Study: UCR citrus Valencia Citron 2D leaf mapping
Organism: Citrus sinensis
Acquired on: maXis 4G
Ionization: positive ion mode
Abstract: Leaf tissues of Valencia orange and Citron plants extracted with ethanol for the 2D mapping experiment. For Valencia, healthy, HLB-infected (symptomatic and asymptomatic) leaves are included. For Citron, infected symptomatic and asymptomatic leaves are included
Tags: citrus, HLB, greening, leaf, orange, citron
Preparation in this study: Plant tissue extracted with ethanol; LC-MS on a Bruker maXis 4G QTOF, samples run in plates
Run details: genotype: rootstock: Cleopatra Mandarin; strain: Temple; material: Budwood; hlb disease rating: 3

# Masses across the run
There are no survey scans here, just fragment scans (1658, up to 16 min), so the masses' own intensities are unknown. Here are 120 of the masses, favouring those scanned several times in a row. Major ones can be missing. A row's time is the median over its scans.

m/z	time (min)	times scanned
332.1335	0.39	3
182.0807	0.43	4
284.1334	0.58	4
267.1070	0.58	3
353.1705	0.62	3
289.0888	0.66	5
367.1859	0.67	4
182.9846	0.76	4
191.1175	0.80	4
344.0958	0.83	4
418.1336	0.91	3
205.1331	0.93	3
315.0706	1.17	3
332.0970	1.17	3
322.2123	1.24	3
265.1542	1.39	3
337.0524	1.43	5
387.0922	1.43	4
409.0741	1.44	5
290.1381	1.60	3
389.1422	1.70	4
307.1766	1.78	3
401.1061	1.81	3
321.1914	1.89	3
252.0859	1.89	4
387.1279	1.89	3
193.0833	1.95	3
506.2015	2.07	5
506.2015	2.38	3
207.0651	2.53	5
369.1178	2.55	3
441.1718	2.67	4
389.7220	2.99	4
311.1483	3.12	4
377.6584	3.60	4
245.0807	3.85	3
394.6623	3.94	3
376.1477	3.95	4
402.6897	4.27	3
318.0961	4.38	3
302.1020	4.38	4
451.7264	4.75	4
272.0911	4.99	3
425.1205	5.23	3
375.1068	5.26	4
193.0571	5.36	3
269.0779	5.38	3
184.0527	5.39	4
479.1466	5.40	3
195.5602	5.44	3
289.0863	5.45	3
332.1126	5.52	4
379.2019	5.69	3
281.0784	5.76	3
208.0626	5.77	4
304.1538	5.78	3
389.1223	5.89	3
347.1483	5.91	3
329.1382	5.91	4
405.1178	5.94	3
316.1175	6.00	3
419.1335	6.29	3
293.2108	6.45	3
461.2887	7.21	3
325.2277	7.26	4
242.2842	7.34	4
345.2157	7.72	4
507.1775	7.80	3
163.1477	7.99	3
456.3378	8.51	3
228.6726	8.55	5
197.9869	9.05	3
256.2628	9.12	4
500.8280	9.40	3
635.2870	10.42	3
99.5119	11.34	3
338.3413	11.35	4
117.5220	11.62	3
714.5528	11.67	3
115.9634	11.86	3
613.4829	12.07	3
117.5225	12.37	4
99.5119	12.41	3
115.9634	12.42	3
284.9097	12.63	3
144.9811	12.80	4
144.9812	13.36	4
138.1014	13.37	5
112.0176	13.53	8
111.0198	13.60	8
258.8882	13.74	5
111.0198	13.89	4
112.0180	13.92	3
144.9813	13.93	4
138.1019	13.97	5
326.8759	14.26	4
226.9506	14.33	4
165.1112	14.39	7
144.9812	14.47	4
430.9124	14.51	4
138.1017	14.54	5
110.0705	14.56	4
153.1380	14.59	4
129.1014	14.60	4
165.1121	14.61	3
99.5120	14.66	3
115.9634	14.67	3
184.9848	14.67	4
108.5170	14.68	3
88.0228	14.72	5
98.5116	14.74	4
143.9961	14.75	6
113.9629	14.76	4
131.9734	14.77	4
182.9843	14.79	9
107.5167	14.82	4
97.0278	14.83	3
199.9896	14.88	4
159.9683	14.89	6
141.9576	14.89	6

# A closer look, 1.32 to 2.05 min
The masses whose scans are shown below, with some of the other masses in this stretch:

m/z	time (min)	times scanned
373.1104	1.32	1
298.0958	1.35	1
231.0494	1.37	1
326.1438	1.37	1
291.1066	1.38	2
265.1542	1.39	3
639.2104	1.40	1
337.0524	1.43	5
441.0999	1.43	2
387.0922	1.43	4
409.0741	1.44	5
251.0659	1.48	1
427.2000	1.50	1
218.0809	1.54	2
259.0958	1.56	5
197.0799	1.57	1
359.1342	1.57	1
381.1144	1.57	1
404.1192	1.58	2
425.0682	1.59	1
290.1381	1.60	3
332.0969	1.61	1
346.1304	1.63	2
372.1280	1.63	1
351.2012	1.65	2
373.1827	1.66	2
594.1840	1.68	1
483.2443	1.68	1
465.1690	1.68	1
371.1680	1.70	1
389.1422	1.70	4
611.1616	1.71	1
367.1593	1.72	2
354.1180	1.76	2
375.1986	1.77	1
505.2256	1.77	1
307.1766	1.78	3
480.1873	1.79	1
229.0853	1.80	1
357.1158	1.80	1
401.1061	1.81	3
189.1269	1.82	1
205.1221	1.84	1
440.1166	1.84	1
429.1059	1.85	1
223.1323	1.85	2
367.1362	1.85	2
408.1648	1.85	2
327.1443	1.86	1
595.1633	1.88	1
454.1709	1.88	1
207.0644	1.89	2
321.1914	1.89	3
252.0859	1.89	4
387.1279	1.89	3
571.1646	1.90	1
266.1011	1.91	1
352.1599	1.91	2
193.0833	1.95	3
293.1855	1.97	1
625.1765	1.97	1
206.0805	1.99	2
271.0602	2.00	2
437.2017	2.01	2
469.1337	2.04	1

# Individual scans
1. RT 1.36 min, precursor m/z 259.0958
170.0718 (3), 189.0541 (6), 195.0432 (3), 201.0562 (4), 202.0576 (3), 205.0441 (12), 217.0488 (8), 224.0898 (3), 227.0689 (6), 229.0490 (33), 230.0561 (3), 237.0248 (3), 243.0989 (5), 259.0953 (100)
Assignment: The ion is C15H15O4+. Estimated probability 0.99.
Peak assignments: 259.0953: C15H15O4+ precursor; 229.0490: C13H9O4+ loss of C2H6; 227.0689: C14H11O3+ loss of CH4O; 217.0488: C12H9O4+ loss of C3H6; 195.0432: C13H7O2+; 189.0541: C11H9O3+ loss of C4H6O

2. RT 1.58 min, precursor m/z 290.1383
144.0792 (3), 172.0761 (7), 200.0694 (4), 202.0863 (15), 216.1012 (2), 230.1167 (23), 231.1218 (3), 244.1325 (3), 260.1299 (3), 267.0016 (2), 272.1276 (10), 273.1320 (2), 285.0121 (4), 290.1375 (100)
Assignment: C16H20NO4+; most likely C16H19NO4 as [M+H]+. No structure assigned. Estimated probability 0.98.
Peak assignments: 290.1375: C16H20NO4+ precursor; 272.1276: C16H18NO3+ loss of H2O; 244.1325: C15H18NO2+ loss of CH2O2; 230.1167: C14H16NO2+ loss of C2H4O2; 216.1012: C13H14NO2+ loss of C3H6O2; 202.0863: C12H12NO2+ loss of C4H8O2; 200.0694: C12H10NO2+ loss of C4H10O2; 172.0761: C11H10NO+; 144.0792: C10H10N+

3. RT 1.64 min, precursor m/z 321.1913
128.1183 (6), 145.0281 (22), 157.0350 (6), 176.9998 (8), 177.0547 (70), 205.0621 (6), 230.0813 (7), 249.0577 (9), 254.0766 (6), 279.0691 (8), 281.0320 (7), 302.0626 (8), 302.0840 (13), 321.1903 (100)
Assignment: C16H25N4O3+; most likely C16H24N4O3 as [M+H]+. No structure assigned. This scan alone may not settle the call. Estimated probability 0.70.
Ranked candidates for C16H24N4O3 [M+H]+: COc1cc(C=CC(=O)NCCCCCNC(=N)N)ccc1O (in silico): 0.12; none of these: 0.88
Peak assignments: 321.1903: C16H25N4O3+ precursor; 177.0547: C10H9O3+; 157.0350: C4H5N4O3+; 145.0281: C9H5O2+; 128.1183: C6H14N3+

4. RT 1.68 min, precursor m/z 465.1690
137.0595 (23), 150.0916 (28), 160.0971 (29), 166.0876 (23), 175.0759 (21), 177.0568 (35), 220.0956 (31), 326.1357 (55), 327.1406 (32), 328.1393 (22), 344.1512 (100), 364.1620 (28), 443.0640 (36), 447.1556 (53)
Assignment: Neutral losses: H2O to 447.1556. Tentative formulas, best first: C22H29N2O7S+ 0.18.

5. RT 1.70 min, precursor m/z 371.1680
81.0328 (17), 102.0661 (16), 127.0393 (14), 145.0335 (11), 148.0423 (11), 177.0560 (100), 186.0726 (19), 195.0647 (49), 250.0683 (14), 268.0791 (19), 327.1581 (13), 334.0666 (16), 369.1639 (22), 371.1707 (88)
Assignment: Unassigned.

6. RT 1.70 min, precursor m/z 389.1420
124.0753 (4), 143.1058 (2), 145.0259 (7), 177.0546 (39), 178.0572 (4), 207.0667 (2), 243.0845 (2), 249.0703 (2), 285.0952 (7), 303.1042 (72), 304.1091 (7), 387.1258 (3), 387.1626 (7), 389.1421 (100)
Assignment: C15H26NaO10+; most likely C15H26O10 as [M+Na]+. No structure assigned. Estimated probability 0.79.
Peak assignments: 389.1421: C15H26NaO10+ precursor; 177.0546: C10H9O3+

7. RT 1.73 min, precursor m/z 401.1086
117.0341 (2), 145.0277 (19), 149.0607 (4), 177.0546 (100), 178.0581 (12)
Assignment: C17H21O11+; most likely C17H20O11 as [M+H]+. No structure assigned. Estimated probability 0.96.
Peak assignments: 177.0546: C10H9O3+; 149.0607: C9H9O2+; 145.0277: C9H5O2+

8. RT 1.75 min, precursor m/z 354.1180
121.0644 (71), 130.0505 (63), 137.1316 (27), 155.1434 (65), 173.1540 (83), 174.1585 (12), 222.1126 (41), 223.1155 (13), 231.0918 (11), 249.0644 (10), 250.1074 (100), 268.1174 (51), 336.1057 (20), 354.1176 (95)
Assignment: Best ion formula, uncertain: C16H20NO8+. This scan alone may not settle the call. Estimated probability 0.70.
Peak assignments: 354.1176: C16H20NO8+ precursor; 336.1057: C16H18NO7+ loss of H2O; 268.1174: C13H18NO5+ loss of C3H2O3; 250.1074: C13H16NO4+; 222.1126: C12H16NO3+; 137.1316: C10H17+; 130.0505: C5H8NO3+; 121.0644: C8H9O+

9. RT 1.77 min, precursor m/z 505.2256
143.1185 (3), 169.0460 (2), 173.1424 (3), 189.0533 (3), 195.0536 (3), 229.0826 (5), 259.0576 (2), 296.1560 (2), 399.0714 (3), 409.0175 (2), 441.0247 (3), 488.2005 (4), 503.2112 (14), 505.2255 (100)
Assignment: Neutral losses: NH3 to 488.2005. Low-mass fragments fit 143.1185 C7H15N2O+.

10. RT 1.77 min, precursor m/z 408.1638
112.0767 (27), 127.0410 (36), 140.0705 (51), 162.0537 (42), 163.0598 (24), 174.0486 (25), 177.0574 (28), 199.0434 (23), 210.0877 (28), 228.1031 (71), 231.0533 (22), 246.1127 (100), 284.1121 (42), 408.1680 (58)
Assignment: Best ion formula, uncertain: C20H26NO8+. Estimated probability 0.58.
Peak assignments: 408.1680: C20H26NO8+ precursor; 284.1121: C13H18NO6+; 246.1127: C14H16NO3+; 228.1031: C14H14NO2+; 199.0434: C5H11O8+; 163.0598: C6H11O5+; 162.0537: C9H8NO2+; 140.0705: C7H10NO2+; 112.0767: C6H10NO+

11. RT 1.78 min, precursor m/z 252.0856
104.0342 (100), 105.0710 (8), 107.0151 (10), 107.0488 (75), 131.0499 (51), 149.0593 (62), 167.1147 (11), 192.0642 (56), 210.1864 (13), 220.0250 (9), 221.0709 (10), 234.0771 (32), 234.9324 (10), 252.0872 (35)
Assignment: C12H14NO5+; most likely C12H13NO5 as [M+H]+. No structure assigned. Estimated probability 0.94.
Ranked candidates for C12H13NO5 [M+H]+: O=C(O)CC(=O)NC(CC(=O)O)c1ccccc1 (in silico): 0.21; none of these: 0.79
Peak assignments: 252.0872: C12H14NO5+ precursor; 234.0771: C12H12NO4+ loss of H2O; 192.0642: C10H10NO3+ loss of C2H4O2; 149.0593: C9H9O2+; 131.0499: C9H7O+; 107.0488: C7H7O+; 105.0710: C8H9+; 104.0342: C3H6NO3+

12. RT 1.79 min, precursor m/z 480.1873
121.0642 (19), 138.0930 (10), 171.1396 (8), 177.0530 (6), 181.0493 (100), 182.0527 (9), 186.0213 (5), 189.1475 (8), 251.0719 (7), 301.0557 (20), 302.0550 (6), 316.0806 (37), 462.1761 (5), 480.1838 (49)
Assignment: C23H30NO10+; most likely C23H29NO10 as [M+H]+. No structure assigned. This scan alone may not settle the call. Estimated probability 0.92.
Ranked candidates for C23H29NO10 [M+H]+: COc1cc(C(=O)OCC2OC(Oc3ccc(CCN)cc3)C(O)C(O)C2O)cc(OC)c1O (in silico): 0.19; none of these: 0.81
Peak assignments: 480.1838: C23H30NO10+ precursor; 462.1761: C23H28NO9+ loss of H2O; 316.0806: C16H14NO6+; 301.0557: C12H13O9+; 189.1475: C10H21O3+; 181.0493: C9H9O4+; 177.0530: C10H9O3+; 121.0642: C8H9O+

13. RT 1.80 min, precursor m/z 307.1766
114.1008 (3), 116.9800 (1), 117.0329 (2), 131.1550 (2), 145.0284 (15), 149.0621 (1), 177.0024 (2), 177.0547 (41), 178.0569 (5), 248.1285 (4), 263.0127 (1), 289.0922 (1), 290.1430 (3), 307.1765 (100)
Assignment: Level 3: C15H22N4O3 | [M+H]+ | Feruloyl agmatine or isomer | COc1cc(C=CC(=O)NCCCCN=C(N)N)ccc1O.
Peak assignments: 307.1765: C15H23N4O3+ precursor; 248.1285: C14H18NO3+ loss of CH5N3; 177.0547: C10H9O3+; 145.0284: C9H5O2+; 117.0329: C8H5O+; 114.1008: C5H12N3+

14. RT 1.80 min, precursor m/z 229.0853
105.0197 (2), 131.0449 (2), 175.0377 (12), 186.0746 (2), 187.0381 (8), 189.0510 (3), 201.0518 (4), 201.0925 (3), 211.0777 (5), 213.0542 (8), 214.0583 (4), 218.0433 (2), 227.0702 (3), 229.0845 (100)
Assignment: The ion is C14H13O3+.

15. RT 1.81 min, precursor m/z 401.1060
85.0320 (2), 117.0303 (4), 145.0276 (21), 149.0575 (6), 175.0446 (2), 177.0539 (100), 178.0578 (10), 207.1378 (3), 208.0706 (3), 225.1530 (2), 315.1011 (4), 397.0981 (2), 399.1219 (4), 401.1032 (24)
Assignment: C17H21O11+; most likely C17H20O11 as [M+H]+. No structure assigned. This ion alone may not settle the call. Estimated probability 0.74.
Peak assignments: 401.1032: C17H21O11+ precursor; 177.0539: C10H9O3+; 145.0276: C9H5O2+

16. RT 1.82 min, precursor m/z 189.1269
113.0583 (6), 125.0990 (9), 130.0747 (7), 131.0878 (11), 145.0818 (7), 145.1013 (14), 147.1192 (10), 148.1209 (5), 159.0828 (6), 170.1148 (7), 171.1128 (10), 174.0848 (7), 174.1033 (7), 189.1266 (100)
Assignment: The ion is C13H17O+. This scan alone may not settle the call.

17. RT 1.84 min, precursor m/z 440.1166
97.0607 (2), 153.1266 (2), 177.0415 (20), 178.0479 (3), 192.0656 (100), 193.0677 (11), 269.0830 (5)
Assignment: C19H22NO11+; most likely C19H21NO11 as [M+H]+. No structure assigned. Estimated probability 0.83.
Peak assignments: 192.0656: C10H10NO3+

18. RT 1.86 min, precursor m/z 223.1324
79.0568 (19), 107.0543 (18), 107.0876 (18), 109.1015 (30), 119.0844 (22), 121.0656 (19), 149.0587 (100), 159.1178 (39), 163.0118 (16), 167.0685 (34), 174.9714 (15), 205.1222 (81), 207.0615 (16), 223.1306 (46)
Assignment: The ion is C13H19O3+. Estimated probability 0.97.
Ranked candidates for C13H18O3 [M+H]+: 6-(hydroxymethyl)-2,2,7-trimethyl-3,4-dihydrochromen-5-ol, Cc1cc2c(c(O)c1CO)CCC(C)(C)O2: 0.15; 6-(1-hydroxyethyl)-2,2-dimethyl-3,4-dihydrochromen-8-ol, CC(O)c1cc(O)c2c(c1)CCC(C)(C)O2: 0.05; none of these: 0.80
Peak assignments: 223.1306: C13H19O3+ precursor; 205.1222: C13H17O2+ loss of H2O; 167.0685: C9H11O3+ loss of C4H8; 149.0587: C9H9O2+ loss of C4H10O; 121.0656: C8H9O+; 119.0844: C9H11+; 109.1015: C8H13+

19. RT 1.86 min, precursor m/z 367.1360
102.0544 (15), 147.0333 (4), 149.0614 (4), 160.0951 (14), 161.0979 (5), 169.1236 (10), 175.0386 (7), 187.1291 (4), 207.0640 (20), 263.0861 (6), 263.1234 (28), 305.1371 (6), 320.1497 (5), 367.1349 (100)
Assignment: Best ion formula, uncertain: C16H24NaO8+. This scan alone may not settle the call.

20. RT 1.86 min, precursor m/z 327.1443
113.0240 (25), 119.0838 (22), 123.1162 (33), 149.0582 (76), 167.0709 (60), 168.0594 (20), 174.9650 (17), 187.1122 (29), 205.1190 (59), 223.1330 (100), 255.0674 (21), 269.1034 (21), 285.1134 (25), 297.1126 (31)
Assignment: Best ion formula, uncertain: C16H23O7+. This scan alone may not settle the call. Estimated probability 0.72.
Peak assignments: 269.1034: C13H17O6+ loss of C3H6O; 223.1330: C13H19O3+; 187.1122: C13H15O+; 167.0709: C9H11O3+; 149.0582: C9H9O2+; 123.1162: C9H15+; 119.0838: C9H11+; 113.0240: C5H5O3+

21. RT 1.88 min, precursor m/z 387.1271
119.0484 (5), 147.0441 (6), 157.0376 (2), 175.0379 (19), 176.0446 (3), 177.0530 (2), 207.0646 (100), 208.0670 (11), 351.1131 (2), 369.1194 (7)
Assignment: C17H23O10+; most likely C17H22O10 as [M+H]+. No structure assigned. Estimated probability 0.99.
Ranked candidates for C17H22O10 [M+H]+: COc1cc(C=CC(=O)OCC2OC(O)C(O)C(O)C2O)cc(OC)c1O: 0.11; Sinapoylhexoside, COc1cc(C=CC(=O)OC2OC(CO)C(O)C(O)C2O)cc(OC)c1O: 0.10; none of these: 0.79
Peak assignments: 369.1194: C17H21O9+ loss of H2O; 207.0646: C11H11O4+; 175.0379: C10H7O3+; 147.0441: C9H7O2+; 119.0484: C8H7O+

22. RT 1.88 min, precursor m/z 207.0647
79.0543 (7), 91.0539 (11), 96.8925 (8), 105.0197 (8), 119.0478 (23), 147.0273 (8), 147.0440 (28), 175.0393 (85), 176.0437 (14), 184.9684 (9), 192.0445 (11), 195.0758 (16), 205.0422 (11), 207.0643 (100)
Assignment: C11H11O4+; most likely C11H10O4 as [M+H]+. No structure assigned. Estimated probability 0.88.
Peak assignments: 207.0643: C11H11O4+ precursor; 175.0393: C10H7O3+ loss of CH4O; 147.0440: C9H7O2+ loss of C2H4O2; 119.0478: C8H7O+ loss of C3H4O3; 91.0539: C7H7+; 79.0543: C6H7+

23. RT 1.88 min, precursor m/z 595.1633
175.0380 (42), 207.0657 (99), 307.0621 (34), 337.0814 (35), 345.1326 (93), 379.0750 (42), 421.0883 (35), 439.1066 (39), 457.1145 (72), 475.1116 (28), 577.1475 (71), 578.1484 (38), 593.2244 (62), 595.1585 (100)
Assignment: Best ion formula, uncertain: C27H31O15+. Estimated probability 0.69.
Ranked candidates for C27H30O15 [M+H]+: Vicenin 2, O=c1cc(-c2ccc(O)cc2)oc2c(C3OC(CO)C(O)C(O)C3O)c(O)c(C3OC(CO)C(O)C(O)C3O)c(O)c12: 0.10; O=c1c(-c2ccc(O)cc2)coc2c(C3OC(CO)C(O)C(O)C3O)c(O)c(C3OC(CO)C(O)C(O)C3O)c(O)c12: 0.04; none of these: 0.86
Peak assignments: 595.1585: C27H31O15+ precursor; 439.1066: C16H23O14+; 345.1326: C19H21O6+; 307.0621: C11H15O10+; 207.0657: C11H11O4+; 175.0380: C10H7O3+

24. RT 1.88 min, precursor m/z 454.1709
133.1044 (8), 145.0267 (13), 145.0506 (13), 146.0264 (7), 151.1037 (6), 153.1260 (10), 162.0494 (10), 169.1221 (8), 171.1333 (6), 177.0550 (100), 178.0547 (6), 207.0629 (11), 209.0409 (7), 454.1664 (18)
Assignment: Best ion formula, uncertain: C21H28NO10+. Estimated probability 0.58.
Peak assignments: 454.1664: C21H28NO10+ precursor; 207.0629: C11H11O4+; 177.0550: C10H9O3+; 169.1221: C10H17O2+; 153.1260: C10H17O+; 145.0267: C9H5O2+

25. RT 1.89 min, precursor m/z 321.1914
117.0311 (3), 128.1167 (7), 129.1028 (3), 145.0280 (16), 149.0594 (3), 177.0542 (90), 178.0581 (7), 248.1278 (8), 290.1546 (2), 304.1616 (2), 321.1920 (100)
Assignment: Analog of Feruloyl agmatine (COc1cc(C=CC(=O)NCCCCN=C(N)N)ccc1O); mass difference +14.0157, +CH2. Formula C16H24N4O3, [M+H]+. Suggests one more CH2 (methylated form or homolog). Treat the relationship as a lead only.
Peak assignments: 321.1920: C16H25N4O3+ precursor; 248.1278: C14H18NO3+ loss of C2H7N3; 177.0542: C10H9O3+; 149.0594: C9H9O2+; 145.0280: C9H5O2+; 129.1028: C6H13N2O+; 128.1167: C6H14N3+

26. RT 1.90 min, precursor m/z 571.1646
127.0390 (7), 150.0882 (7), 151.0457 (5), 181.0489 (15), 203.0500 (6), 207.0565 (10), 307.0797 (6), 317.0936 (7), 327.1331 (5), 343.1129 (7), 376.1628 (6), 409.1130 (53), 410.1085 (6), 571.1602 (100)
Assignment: C23H32NaO15+; most likely C23H32O15 as [M+Na]+. No structure assigned. This scan alone may not settle the call. Estimated probability 0.76.
Peak assignments: 571.1602: C23H32NaO15+ precursor; 409.1130: C19H21O10+; 343.1129: C17H20NaO6+; 181.0489: C9H9O4+; 127.0390: C6H7O3+

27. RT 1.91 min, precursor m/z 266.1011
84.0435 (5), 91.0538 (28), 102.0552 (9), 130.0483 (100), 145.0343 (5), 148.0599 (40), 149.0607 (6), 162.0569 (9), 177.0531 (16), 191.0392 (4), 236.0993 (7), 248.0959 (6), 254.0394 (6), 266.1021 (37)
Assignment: C13H16NO5+; most likely C13H15NO5 as [M+H]+. No structure assigned. Estimated probability 0.98. Class: Carboxylic acids and derivatives.
Ranked candidates for C13H15NO5 [M+H]+: N-Phenylacetylglutamic acid, O=C(O)CCC(NC(=O)Cc1ccccc1)C(=O)O: 0.21; none of these: 0.79
Peak assignments: 266.1021: C13H16NO5+ precursor; 177.0531: C10H9O3+ loss of C3H7NO2; 148.0599: C5H10NO4+; 130.0483: C5H8NO3+; 102.0552: C4H8NO2+; 91.0538: C7H7+; 84.0435: C4H6NO+

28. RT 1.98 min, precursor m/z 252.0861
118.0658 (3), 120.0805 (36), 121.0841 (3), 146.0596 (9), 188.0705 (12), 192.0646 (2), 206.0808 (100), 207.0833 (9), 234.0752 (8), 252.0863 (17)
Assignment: The ion is C12H14NO5+. Estimated probability 1.00.
Peak assignments: 252.0863: C12H14NO5+ precursor; 234.0752: C12H12NO4+ loss of H2O; 206.0808: C11H12NO3+ loss of CH2O2; 188.0705: C11H10NO2+ loss of CH2O2 + H2O; 146.0596: C9H8NO+; 120.0805: C8H10N+

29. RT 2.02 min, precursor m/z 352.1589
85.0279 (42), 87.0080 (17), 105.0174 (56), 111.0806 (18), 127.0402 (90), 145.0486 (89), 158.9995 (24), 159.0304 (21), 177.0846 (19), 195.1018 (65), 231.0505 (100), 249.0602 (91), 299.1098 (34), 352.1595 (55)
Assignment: The ion is C14H26NO9+. Estimated probability 0.99.
Peak assignments: 352.1595: C14H26NO9+ precursor; 299.1098: C14H19O7+ loss of 2 H2O + NH3; 249.0602: C9H13O8+; 195.1018: C11H15O3+; 145.0486: C6H9O4+; 111.0806: C7H11O+; 105.0174: C3H5O4+; 87.0080: C3H3O3+; 85.0279: C4H5O2+

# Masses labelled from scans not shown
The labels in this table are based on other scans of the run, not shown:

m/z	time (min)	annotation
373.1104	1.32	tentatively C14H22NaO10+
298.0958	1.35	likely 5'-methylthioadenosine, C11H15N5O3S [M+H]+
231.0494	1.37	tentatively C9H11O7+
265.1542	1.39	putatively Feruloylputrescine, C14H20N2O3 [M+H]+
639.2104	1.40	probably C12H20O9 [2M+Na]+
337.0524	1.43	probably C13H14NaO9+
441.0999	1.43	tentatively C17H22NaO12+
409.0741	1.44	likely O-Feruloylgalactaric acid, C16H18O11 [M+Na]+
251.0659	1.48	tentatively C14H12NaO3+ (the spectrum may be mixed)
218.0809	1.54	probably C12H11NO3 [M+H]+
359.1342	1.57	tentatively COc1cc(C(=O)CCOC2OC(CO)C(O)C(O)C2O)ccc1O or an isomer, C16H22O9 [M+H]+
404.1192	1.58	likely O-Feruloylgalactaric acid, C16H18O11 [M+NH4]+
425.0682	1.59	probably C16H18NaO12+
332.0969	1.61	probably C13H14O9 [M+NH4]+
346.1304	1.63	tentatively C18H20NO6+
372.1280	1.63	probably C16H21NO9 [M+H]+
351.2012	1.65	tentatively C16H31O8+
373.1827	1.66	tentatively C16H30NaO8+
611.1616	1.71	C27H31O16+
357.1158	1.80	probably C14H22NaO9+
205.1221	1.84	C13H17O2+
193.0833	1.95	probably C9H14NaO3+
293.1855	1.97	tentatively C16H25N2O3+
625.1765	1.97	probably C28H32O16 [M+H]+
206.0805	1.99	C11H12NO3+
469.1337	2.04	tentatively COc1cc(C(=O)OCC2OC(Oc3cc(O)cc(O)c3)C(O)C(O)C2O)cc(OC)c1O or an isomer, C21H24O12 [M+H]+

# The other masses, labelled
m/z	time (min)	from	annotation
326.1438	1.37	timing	probably [M+NH4]+ of the molecule that gives 639.2104 (C12H20O9)
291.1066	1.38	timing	probably [M+H-H2O]+ of the molecule that gives 639.2104 (C12H20O9)
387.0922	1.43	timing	probably [M+H]+ of the molecule that gives 409.0741 (likely O-Feruloylgalactaric acid)
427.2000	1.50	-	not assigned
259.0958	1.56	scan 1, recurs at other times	C15H15O4+ (perhaps background, or a peak's tail)
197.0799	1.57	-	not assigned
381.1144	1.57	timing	probably [M+Na]+ of the molecule that gives 359.1342 (tentatively COc1cc(C(=O)CCOC2OC(CO)C(O)C(O)C2O)ccc1O or an isomer)
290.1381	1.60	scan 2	probably C16H19NO4 [M+H]+
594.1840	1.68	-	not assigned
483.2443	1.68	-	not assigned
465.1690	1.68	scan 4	not assigned
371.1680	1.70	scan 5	not assigned
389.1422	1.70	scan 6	probably C15H26O10 [M+Na]+
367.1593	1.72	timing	probably [M+H]+ of the molecule that gives 389.1422 (C15H26O10)
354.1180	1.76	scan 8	tentatively C16H20NO8+
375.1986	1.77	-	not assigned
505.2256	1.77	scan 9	not assigned
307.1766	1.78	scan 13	tentatively Feruloyl agmatine or an isomer, C15H22N4O3 [M+H]+
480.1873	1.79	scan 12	probably C23H29NO10 [M+H]+
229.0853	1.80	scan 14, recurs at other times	probably C14H13O3+ (perhaps background, or a peak's tail)
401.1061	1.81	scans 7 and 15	probably C17H20O11 [M+H]+
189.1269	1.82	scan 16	probably C13H17O+
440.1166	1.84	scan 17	probably C19H21NO11 [M+H]+
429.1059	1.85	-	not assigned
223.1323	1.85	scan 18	C13H19O3+
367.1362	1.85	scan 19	tentatively C16H24NaO8+
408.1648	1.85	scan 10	tentatively C20H26NO8+
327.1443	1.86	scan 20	tentatively C16H23O7+
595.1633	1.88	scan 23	tentatively C27H31O15+
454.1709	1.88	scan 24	tentatively C21H28NO10+
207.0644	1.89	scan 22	probably C11H10O4 [M+H]+
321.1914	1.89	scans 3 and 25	probably C16H24N4O3 [M+H]+
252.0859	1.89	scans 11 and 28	probably C12H13NO5 [M+H]+
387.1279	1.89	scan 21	probably C17H22O10 [M+H]+
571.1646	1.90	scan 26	probably C23H32O15 [M+Na]+
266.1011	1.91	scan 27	probably C13H15NO5 [M+H]+
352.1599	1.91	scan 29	C14H26NO9+
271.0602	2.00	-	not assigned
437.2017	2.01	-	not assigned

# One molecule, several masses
- At 1.40 min, 3 masses probably come from one molecule, C12H20O9: 639.2104 [2M+Na]+, 326.1438 [M+NH4]+ and 291.1066 [M+H-H2O]+.
- At 1.44 min, 2 masses probably come from one molecule, likely O-Feruloylgalactaric acid (C16H18O11): 409.0741 [M+Na]+ and 387.0922 [M+H]+.
- At 1.57 min, 2 masses probably come from one molecule, tentatively COc1cc(C(=O)CCOC2OC(CO)C(O)C(O)C2O)ccc1O or an isomer (C16H22O9): 359.1342 [M+H]+ and 381.1144 [M+Na]+.
- At 1.70 min, 2 masses probably come from one molecule, C15H26O10: 389.1422 [M+Na]+ and 367.1593 [M+H]+.